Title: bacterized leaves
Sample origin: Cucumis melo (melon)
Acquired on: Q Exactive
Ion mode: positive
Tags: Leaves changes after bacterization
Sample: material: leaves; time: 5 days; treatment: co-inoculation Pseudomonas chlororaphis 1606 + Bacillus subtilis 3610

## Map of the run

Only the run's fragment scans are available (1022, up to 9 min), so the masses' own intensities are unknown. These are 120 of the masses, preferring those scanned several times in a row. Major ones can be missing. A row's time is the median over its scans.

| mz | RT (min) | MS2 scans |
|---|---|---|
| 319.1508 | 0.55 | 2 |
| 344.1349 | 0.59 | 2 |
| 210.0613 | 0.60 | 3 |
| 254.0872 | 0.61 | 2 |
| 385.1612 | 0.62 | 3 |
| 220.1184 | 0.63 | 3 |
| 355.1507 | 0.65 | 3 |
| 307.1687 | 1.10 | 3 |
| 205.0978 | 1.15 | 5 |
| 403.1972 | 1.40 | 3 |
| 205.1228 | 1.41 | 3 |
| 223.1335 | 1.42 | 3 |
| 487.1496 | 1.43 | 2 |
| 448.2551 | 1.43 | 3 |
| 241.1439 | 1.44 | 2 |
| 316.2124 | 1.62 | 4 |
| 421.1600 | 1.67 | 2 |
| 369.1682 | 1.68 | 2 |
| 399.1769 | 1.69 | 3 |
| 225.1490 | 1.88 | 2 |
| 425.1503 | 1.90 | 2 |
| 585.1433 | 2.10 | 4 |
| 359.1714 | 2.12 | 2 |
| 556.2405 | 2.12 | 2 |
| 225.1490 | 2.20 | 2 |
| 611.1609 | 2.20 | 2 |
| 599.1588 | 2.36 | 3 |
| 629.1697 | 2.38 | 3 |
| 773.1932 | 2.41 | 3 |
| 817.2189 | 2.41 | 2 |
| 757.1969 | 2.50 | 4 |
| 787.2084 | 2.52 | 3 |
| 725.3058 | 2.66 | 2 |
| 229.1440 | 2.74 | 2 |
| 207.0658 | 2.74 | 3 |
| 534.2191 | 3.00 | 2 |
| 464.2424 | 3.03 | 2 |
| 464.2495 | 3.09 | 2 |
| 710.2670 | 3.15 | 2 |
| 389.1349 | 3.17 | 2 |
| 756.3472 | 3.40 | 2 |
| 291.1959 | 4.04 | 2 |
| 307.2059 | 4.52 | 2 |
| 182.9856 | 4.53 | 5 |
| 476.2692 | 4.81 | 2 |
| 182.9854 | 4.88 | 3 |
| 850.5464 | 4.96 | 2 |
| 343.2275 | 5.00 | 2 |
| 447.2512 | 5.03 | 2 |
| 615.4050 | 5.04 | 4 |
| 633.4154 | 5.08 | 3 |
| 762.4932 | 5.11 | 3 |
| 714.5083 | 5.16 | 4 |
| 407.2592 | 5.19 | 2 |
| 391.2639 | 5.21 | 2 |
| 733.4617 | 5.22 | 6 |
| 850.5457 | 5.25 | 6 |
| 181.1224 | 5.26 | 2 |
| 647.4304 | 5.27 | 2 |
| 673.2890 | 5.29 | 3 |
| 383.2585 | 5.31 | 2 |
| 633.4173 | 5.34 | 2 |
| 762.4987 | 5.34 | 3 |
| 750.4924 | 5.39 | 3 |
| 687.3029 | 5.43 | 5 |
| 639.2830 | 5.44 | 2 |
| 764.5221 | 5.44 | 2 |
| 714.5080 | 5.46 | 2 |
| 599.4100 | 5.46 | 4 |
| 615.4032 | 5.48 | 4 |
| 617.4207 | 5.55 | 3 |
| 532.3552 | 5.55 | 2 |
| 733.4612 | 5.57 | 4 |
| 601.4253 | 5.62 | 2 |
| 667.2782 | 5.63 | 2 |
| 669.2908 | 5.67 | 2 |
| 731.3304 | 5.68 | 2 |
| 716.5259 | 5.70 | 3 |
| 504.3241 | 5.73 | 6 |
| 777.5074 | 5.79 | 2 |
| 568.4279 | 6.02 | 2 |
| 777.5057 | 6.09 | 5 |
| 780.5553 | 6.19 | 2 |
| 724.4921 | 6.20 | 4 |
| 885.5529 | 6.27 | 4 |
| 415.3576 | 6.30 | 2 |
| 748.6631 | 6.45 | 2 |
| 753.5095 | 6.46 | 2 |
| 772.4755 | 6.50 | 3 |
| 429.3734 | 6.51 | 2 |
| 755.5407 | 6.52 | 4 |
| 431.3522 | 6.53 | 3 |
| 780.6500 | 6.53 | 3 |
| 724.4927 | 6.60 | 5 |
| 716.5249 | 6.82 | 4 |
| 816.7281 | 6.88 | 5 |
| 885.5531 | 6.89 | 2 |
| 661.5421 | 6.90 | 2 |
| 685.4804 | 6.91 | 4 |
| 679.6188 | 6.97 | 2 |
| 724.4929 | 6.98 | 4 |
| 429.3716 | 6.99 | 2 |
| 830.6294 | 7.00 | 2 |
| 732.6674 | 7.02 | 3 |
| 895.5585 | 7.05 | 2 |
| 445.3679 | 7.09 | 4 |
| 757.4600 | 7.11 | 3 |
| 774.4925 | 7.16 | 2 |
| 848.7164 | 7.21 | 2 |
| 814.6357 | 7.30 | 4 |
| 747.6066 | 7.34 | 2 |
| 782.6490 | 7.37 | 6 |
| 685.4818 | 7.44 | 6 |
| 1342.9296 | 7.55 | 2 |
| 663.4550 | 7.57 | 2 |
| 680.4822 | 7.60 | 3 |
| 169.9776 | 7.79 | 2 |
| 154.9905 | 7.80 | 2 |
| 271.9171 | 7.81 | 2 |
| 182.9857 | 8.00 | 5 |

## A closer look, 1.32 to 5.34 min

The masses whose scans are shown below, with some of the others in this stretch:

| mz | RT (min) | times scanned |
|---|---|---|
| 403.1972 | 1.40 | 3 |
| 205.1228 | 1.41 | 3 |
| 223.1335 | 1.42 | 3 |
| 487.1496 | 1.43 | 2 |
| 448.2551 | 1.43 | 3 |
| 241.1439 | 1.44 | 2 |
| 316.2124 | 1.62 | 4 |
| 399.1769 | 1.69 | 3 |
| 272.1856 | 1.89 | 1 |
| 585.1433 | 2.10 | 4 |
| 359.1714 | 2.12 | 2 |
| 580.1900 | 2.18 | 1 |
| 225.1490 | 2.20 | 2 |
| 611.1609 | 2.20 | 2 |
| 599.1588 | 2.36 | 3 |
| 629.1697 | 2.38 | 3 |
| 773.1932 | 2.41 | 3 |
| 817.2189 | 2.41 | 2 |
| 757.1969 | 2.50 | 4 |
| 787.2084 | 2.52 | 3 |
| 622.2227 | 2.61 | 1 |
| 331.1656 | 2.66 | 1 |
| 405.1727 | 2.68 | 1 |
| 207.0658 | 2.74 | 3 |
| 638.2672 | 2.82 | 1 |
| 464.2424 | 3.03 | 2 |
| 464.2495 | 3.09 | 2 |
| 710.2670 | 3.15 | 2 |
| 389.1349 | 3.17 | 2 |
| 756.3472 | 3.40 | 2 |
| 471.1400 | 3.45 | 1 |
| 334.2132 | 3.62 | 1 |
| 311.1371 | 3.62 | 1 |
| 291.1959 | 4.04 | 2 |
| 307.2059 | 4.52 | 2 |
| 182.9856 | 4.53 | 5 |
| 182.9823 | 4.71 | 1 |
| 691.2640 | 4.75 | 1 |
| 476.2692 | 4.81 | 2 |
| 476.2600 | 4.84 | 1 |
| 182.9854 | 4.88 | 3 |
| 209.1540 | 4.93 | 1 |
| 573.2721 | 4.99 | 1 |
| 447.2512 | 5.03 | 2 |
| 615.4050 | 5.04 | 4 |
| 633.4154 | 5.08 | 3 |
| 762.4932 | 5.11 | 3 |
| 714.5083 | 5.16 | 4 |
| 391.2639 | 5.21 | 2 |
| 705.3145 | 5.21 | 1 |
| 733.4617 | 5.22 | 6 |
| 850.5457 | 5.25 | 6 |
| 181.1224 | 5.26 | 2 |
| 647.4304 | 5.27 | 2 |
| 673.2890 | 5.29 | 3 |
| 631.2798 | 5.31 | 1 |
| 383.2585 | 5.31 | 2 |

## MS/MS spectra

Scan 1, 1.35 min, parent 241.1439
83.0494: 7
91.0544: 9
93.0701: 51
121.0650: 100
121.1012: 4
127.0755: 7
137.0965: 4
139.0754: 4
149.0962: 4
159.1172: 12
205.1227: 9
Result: C13H21O4+; most likely C13H20O4 as [M+H]+. No structure assigned.
Peak assignments: 205.1227 C13H17O2+ loss of 2 H2O; 159.1172 C12H15+; 149.0962 C10H13O+ loss of C3H8O3; 139.0754 C8H11O2+; 137.0965 C9H13O+; 127.0755 C7H11O2+; 121.1012 C9H13+; 121.0650 C8H9O+; 93.0701 C7H9+; 91.0544 C7H7+; 83.0494 C5H7O+

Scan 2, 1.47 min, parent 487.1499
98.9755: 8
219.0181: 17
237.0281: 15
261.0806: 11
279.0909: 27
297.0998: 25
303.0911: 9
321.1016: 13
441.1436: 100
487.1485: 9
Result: Tentative formulas, best first: C19H27N4O9S+, score 0.21. Losses from the precursor: CH2O2 to 441.1436.

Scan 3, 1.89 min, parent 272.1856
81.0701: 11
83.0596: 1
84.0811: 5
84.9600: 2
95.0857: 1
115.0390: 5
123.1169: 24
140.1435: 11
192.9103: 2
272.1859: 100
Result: Tentatively COC(=O)CCC(=O)OC1CC(C)(C)NC(C)(C)C1 or a related isomer (C14H25NO4, [M+H]+).
Peak assignments: 272.1859 C14H26NO4+ precursor; 140.1435 C9H18N+; 123.1169 C9H15+; 115.0390 C5H7O3+; 95.0857 C7H11+; 84.0811 C5H10N+; 81.0701 C6H9+
Possible structures for C14H25NO4 [M+H]+ (probability): 0.38 COC(=O)CCC(=O)OC1CC(C)(C)NC(C)(C)C1; 0.37 CC1(C)CC(OC(=O)CCCC(=O)O)CC(C)(C)N1; 0.25 other

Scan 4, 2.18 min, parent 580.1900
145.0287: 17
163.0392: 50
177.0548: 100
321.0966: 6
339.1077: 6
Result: Best ion formula, uncertain: C23H34NO16+. This ion alone may not settle the call.
Peak assignments: 339.1077 C16H19O8+; 321.0966 C16H17O7+; 177.0548 C10H9O3+; 163.0392 C9H7O3+; 145.0287 C9H5O2+

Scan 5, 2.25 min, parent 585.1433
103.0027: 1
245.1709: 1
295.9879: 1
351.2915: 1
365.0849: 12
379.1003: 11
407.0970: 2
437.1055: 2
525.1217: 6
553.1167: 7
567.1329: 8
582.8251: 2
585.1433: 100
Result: C23H30NaO16+; most likely C23H30O16 as [M+Na]+. No structure assigned. This scan alone may not settle the call.
Peak assignments: 585.1433 C23H30NaO16+ precursor; 567.1329 C23H28NaO15+ loss of H2O; 553.1167 C22H26NaO15+ loss of CH4O; 525.1217 C21H26NaO14+ loss of C2H4O2; 437.1055 C18H22NaO11+; 379.1003 C16H20NaO9+; 365.0849 C15H18NaO9+; 103.0027 C3H3O4+

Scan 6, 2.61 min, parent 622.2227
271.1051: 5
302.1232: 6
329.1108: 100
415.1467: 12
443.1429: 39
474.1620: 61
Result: Tentative formulas, best first: C32H36N3O8S+, score 0.09.

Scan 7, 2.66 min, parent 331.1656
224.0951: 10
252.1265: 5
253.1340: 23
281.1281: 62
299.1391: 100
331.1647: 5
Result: C18H23N2O4+; most likely C18H22N2O4 as [M+H]+. No structure assigned.
Peak assignments: 331.1647 C18H23N2O4+ precursor; 299.1391 C17H19N2O3+ loss of CH4O; 281.1281 C17H17N2O2+; 253.1340 C16H17N2O+ loss of C2H6O3; 224.0951 C14H12N2O+•
Possible structures for C18H22N2O4 [M+H]+ (probability): 0.12 C=CC1=C(C)C(=O)NC1=Cc1[nH]c(COC)c(CCC(=O)O)c1C; 0.04 CCC1=C(C)C(=O)NC1=Cc1[nH]c(C=O)c(CCC(=O)OC)c1C; 0.84 other

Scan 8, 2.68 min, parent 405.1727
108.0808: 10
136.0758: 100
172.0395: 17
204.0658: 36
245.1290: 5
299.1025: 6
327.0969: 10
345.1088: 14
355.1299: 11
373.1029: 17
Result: Small ions: 136.0758 C8H10NO+, 108.0808 C7H10N+.

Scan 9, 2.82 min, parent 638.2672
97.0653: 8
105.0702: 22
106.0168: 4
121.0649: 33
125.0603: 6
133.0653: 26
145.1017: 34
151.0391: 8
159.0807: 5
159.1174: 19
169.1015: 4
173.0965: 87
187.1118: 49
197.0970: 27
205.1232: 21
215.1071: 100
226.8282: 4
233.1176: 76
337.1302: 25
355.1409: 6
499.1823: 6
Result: Tentative formulas, best first: C27H44NO16+, score 0.85. If right, neutral C27H40O16, [M+NH4]+. Under C27H44NO16+: peaks explained: 233.1176 C14H17O3+, 215.1071 C14H15O2+, 205.1232 C13H17O2+, 197.0970 C14H13O+, 187.1118 C13H15O+, 173.0965 C12H13O+, 169.1015 C13H13+, 159.1174 C12H15+, 159.0807 C11H11O+, 151.0391 C8H7O3+, 145.1017 C11H13+, 133.0653 C9H9O+, 125.0603 C7H9O2+, 121.0649 C8H9O+, 105.0702 C8H9+, 97.0653 C6H9O+.

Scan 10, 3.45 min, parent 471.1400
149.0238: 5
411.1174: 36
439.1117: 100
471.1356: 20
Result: Tentative formulas, best first: C14H33O13P2+, score 0.27. Losses from the precursor: C2H4O2 to 411.1174.

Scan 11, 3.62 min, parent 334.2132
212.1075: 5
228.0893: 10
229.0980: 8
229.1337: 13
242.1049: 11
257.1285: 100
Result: Best ion formula, uncertain: C18H28N3O3+.
Peak assignments: 257.1285 C15H17N2O2+; 229.1337 C14H17N2O+

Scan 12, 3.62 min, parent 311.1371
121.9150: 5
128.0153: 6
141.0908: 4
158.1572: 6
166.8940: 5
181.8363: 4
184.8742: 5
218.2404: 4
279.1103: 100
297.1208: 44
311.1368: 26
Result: Best ion formula, uncertain: C16H20N2NaO3+.
Peak assignments: 311.1368 C16H20N2NaO3+ precursor; 297.1208 C15H18N2NaO3+ loss of CH2; 279.1103 C15H16N2NaO2+ loss of CH4O; 141.0908 C8H13O2+
Possible structures for C16H20N2O3 [M+Na]+ (probability): 0.20 Imazamethabenz methyl (meta), COC(=O)c1cc(C)ccc1C1=NC(C)(C(C)C)C(=O)N1; 0.11 COC(=O)c1ccc(C)cc1C1=NC(C)(C(C)C)C(=O)N1; 0.69 other

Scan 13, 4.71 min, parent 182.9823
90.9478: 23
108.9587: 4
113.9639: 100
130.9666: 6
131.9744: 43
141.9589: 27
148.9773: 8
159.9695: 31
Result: Likely inorganic or metal-containing ion.

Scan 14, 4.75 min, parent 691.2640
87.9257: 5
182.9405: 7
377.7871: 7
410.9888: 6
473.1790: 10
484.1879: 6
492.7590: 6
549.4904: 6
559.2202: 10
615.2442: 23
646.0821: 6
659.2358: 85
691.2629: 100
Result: Losses from the precursor: CH4O to 659.2358, C5H8O4 to 559.2202.

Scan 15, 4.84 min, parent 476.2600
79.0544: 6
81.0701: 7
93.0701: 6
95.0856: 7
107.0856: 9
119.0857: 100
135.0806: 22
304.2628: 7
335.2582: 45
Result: Small ions: 135.0806 C9H11O+, 119.0857 C9H11+, 107.0856 C8H11+, 95.0856 C7H11+, 93.0701 C7H9+, 81.0701 C6H9+, 79.0544 C6H7+.

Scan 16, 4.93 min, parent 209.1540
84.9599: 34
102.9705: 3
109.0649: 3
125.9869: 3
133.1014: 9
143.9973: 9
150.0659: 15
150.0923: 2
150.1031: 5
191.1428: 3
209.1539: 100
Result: C13H21O2+; most likely C13H20O2 as [M+H]+. No structure assigned.

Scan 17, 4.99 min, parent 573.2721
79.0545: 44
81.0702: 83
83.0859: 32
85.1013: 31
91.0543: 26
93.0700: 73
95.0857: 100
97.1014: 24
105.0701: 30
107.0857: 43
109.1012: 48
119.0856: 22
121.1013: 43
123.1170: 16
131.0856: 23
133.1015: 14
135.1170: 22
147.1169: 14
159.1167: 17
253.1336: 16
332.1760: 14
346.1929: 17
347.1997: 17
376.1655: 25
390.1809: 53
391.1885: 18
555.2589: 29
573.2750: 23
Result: C32H37N4O6+; most likely C32H36N4O6 as [M+H]+. No structure assigned. This scan alone may not settle the call.
Peak assignments: 573.2750 C32H37N4O6+ precursor; 555.2589 C32H35N4O5+ loss of H2O; 391.1885 C20H27N2O6+; 390.1809 C23H24N3O3+; 376.1655 C22H22N3O3+; 332.1760 C21H22N3O+; 253.1336 C16H17N2O+; 159.1167 C12H15+; 147.1169 C11H15+; 135.1170 C10H15+; 133.1015 C10H13+; 131.0856 C10H11+; 123.1170 C9H15+; 121.1013 C9H13+; 119.0856 C9H11+; 109.1012 C8H13+; 107.0857 C8H11+; 105.0701 C8H9+; 97.1014 C7H13+; 95.0857 C7H11+; 93.0700 C7H9+; 91.0543 C7H7+; 85.1013 C6H13+; 83.0859 C6H11+; 81.0702 C6H9+; 79.0545 C6H7+

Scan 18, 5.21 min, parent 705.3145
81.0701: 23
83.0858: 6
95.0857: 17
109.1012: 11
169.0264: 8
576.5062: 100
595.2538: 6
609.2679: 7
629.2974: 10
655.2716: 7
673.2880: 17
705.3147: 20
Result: Best ion formula, uncertain: C37H45N4O10+. This ion alone may not settle the call. Some main peaks are unassigned, so the spectrum may be mixed.

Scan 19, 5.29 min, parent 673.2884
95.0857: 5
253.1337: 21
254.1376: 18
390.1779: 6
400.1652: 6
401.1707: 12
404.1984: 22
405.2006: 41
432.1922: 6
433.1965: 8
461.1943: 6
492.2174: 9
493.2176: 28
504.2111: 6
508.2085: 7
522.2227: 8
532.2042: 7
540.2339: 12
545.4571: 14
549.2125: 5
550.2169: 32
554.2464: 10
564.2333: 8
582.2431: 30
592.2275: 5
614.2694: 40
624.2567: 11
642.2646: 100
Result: C36H41N4O9+; most likely C36H40N4O9 as [M+H]+. No structure assigned. This scan alone may not settle the call.
Peak assignments: 624.2567 C35H36N4O7+•; 592.2275 C31H34N3O9+ loss of C5H7N; 582.2431 C30H36N3O9+ loss of C6H5N; 564.2333 C30H34N3O8+; 550.2169 C29H32N3O8+; 549.2125 C31H33O9+; 540.2339 C28H34N3O8+; 522.2227 C28H32N3O7+; 508.2085 C27H30N3O7+; 493.2176 C24H33N2O9+; 492.2174 C32H30NO4+; 432.1922 C25H26N3O4+; 405.2006 C18H31NO9+•; 404.1984 C24H26N3O3+; 401.1707 C21H25N2O6+; 400.1652 C24H22N3O3+; 390.1779 C17H28NO9+; 254.1376 C11H18N4O3+•; 253.1337 C16H17N2O+; 95.0857 C7H11+

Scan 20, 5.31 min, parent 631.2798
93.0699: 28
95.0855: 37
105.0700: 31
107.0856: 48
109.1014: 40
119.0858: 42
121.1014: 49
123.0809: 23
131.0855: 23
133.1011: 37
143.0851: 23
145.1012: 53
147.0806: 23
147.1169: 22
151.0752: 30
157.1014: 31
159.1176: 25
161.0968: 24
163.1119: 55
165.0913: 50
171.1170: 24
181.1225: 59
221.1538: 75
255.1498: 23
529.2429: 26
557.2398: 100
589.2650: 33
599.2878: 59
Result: Tentative formulas, best first: C30H47O12S+, score 0.19. Small ions: 171.1170 C13H15+, 163.1119 C11H15O+, 159.1176 C12H15+, 157.1014 C12H13+, 147.1169 C11H15+, 145.1012 C11H13+, 143.0851 C11H11+, 133.1011 C10H13+, 131.0855 C10H11+, 123.0809 C8H11O+, 121.1014 C9H13+, 119.0858 C9H11+, 109.1014 C8H13+, 107.0856 C8H11+, 105.0700 C8H9+, 95.0855 C7H11+, 93.0699 C7H9+.

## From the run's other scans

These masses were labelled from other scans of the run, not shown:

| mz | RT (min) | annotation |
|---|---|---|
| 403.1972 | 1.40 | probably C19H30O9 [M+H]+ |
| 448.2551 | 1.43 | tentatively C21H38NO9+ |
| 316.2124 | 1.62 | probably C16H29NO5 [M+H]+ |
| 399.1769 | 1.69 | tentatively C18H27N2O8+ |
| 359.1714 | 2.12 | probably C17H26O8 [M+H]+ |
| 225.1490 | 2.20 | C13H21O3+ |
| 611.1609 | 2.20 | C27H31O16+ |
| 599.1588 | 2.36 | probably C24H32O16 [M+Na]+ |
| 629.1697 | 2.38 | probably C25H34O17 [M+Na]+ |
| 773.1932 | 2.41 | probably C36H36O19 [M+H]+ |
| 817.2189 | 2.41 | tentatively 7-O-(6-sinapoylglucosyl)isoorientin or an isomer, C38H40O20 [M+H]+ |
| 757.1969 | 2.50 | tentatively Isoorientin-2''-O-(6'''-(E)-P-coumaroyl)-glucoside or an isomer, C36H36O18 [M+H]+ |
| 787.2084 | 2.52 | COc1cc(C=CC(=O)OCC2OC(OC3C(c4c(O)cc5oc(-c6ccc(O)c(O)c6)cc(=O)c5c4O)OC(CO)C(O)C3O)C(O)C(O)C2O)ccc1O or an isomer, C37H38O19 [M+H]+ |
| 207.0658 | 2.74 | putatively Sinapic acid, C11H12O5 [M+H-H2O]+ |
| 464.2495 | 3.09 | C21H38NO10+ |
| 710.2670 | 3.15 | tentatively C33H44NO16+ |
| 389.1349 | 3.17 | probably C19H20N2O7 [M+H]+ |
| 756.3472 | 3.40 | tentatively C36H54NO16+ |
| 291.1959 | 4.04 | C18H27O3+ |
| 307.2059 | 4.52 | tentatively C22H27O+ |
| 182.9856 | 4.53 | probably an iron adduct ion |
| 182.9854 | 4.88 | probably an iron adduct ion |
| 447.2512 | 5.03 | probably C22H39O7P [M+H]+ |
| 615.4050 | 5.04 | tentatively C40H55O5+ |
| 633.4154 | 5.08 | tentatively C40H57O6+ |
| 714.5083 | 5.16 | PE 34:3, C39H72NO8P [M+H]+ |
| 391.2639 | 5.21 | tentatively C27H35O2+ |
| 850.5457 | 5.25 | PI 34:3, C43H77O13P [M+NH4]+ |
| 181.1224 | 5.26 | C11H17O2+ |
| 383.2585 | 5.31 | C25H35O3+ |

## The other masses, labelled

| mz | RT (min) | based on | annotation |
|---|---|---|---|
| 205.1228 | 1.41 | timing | probably [M+H-2H2O]+ of the molecule that gives 241.1439 (C13H20O4) |
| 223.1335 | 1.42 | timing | probably [M+H-H2O]+ of the molecule that gives 241.1439 (C13H20O4) |
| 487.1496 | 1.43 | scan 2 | unknown |
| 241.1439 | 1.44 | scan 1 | probably C13H20O4 [M+H]+ |
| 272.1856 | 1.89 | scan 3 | tentatively COC(=O)CCC(=O)OC1CC(C)(C)NC(C)(C)C1 or an isomer, C14H25NO4 [M+H]+, usually a lab contaminant |
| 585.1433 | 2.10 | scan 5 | probably C23H30O16 [M+Na]+ |
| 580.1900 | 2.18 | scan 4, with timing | probably [M+NH4]+ of the molecule that gives 585.1433 (C23H30O16) |
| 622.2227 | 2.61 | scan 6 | unknown |
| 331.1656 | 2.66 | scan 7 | probably C18H22N2O4 [M+H]+ |
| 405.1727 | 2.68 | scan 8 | unknown |
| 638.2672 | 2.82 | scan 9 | unknown |
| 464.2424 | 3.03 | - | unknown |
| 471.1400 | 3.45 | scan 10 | unknown |
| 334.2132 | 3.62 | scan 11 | tentatively C18H28N3O3+ |
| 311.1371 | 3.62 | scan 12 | tentatively C16H20N2NaO3+ |
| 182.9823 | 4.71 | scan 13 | probably an inorganic or metal-containing ion |
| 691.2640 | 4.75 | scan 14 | unknown |
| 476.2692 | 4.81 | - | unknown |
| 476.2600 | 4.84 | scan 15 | unknown |
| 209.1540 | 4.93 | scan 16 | probably C13H20O2 [M+H]+ |
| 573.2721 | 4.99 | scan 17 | probably C32H36N4O6 [M+H]+ |
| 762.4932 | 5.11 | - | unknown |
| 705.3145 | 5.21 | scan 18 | tentatively C37H45N4O10+ (the spectrum may be mixed) |
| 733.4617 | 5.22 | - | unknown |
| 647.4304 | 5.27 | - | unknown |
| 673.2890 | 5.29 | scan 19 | probably C36H40N4O9 [M+H]+ |
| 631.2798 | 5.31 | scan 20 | unknown |

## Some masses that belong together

- At 1.44 min, 3 masses probably come from one molecule, C13H20O4: 241.1439 [M+H]+, 223.1335 [M+H-H2O]+ and 205.1228 [M+H-2H2O]+.
- At 2.10 min, 2 masses probably come from one molecule, C23H30O16: 585.1433 [M+Na]+ and 580.1900 [M+NH4]+.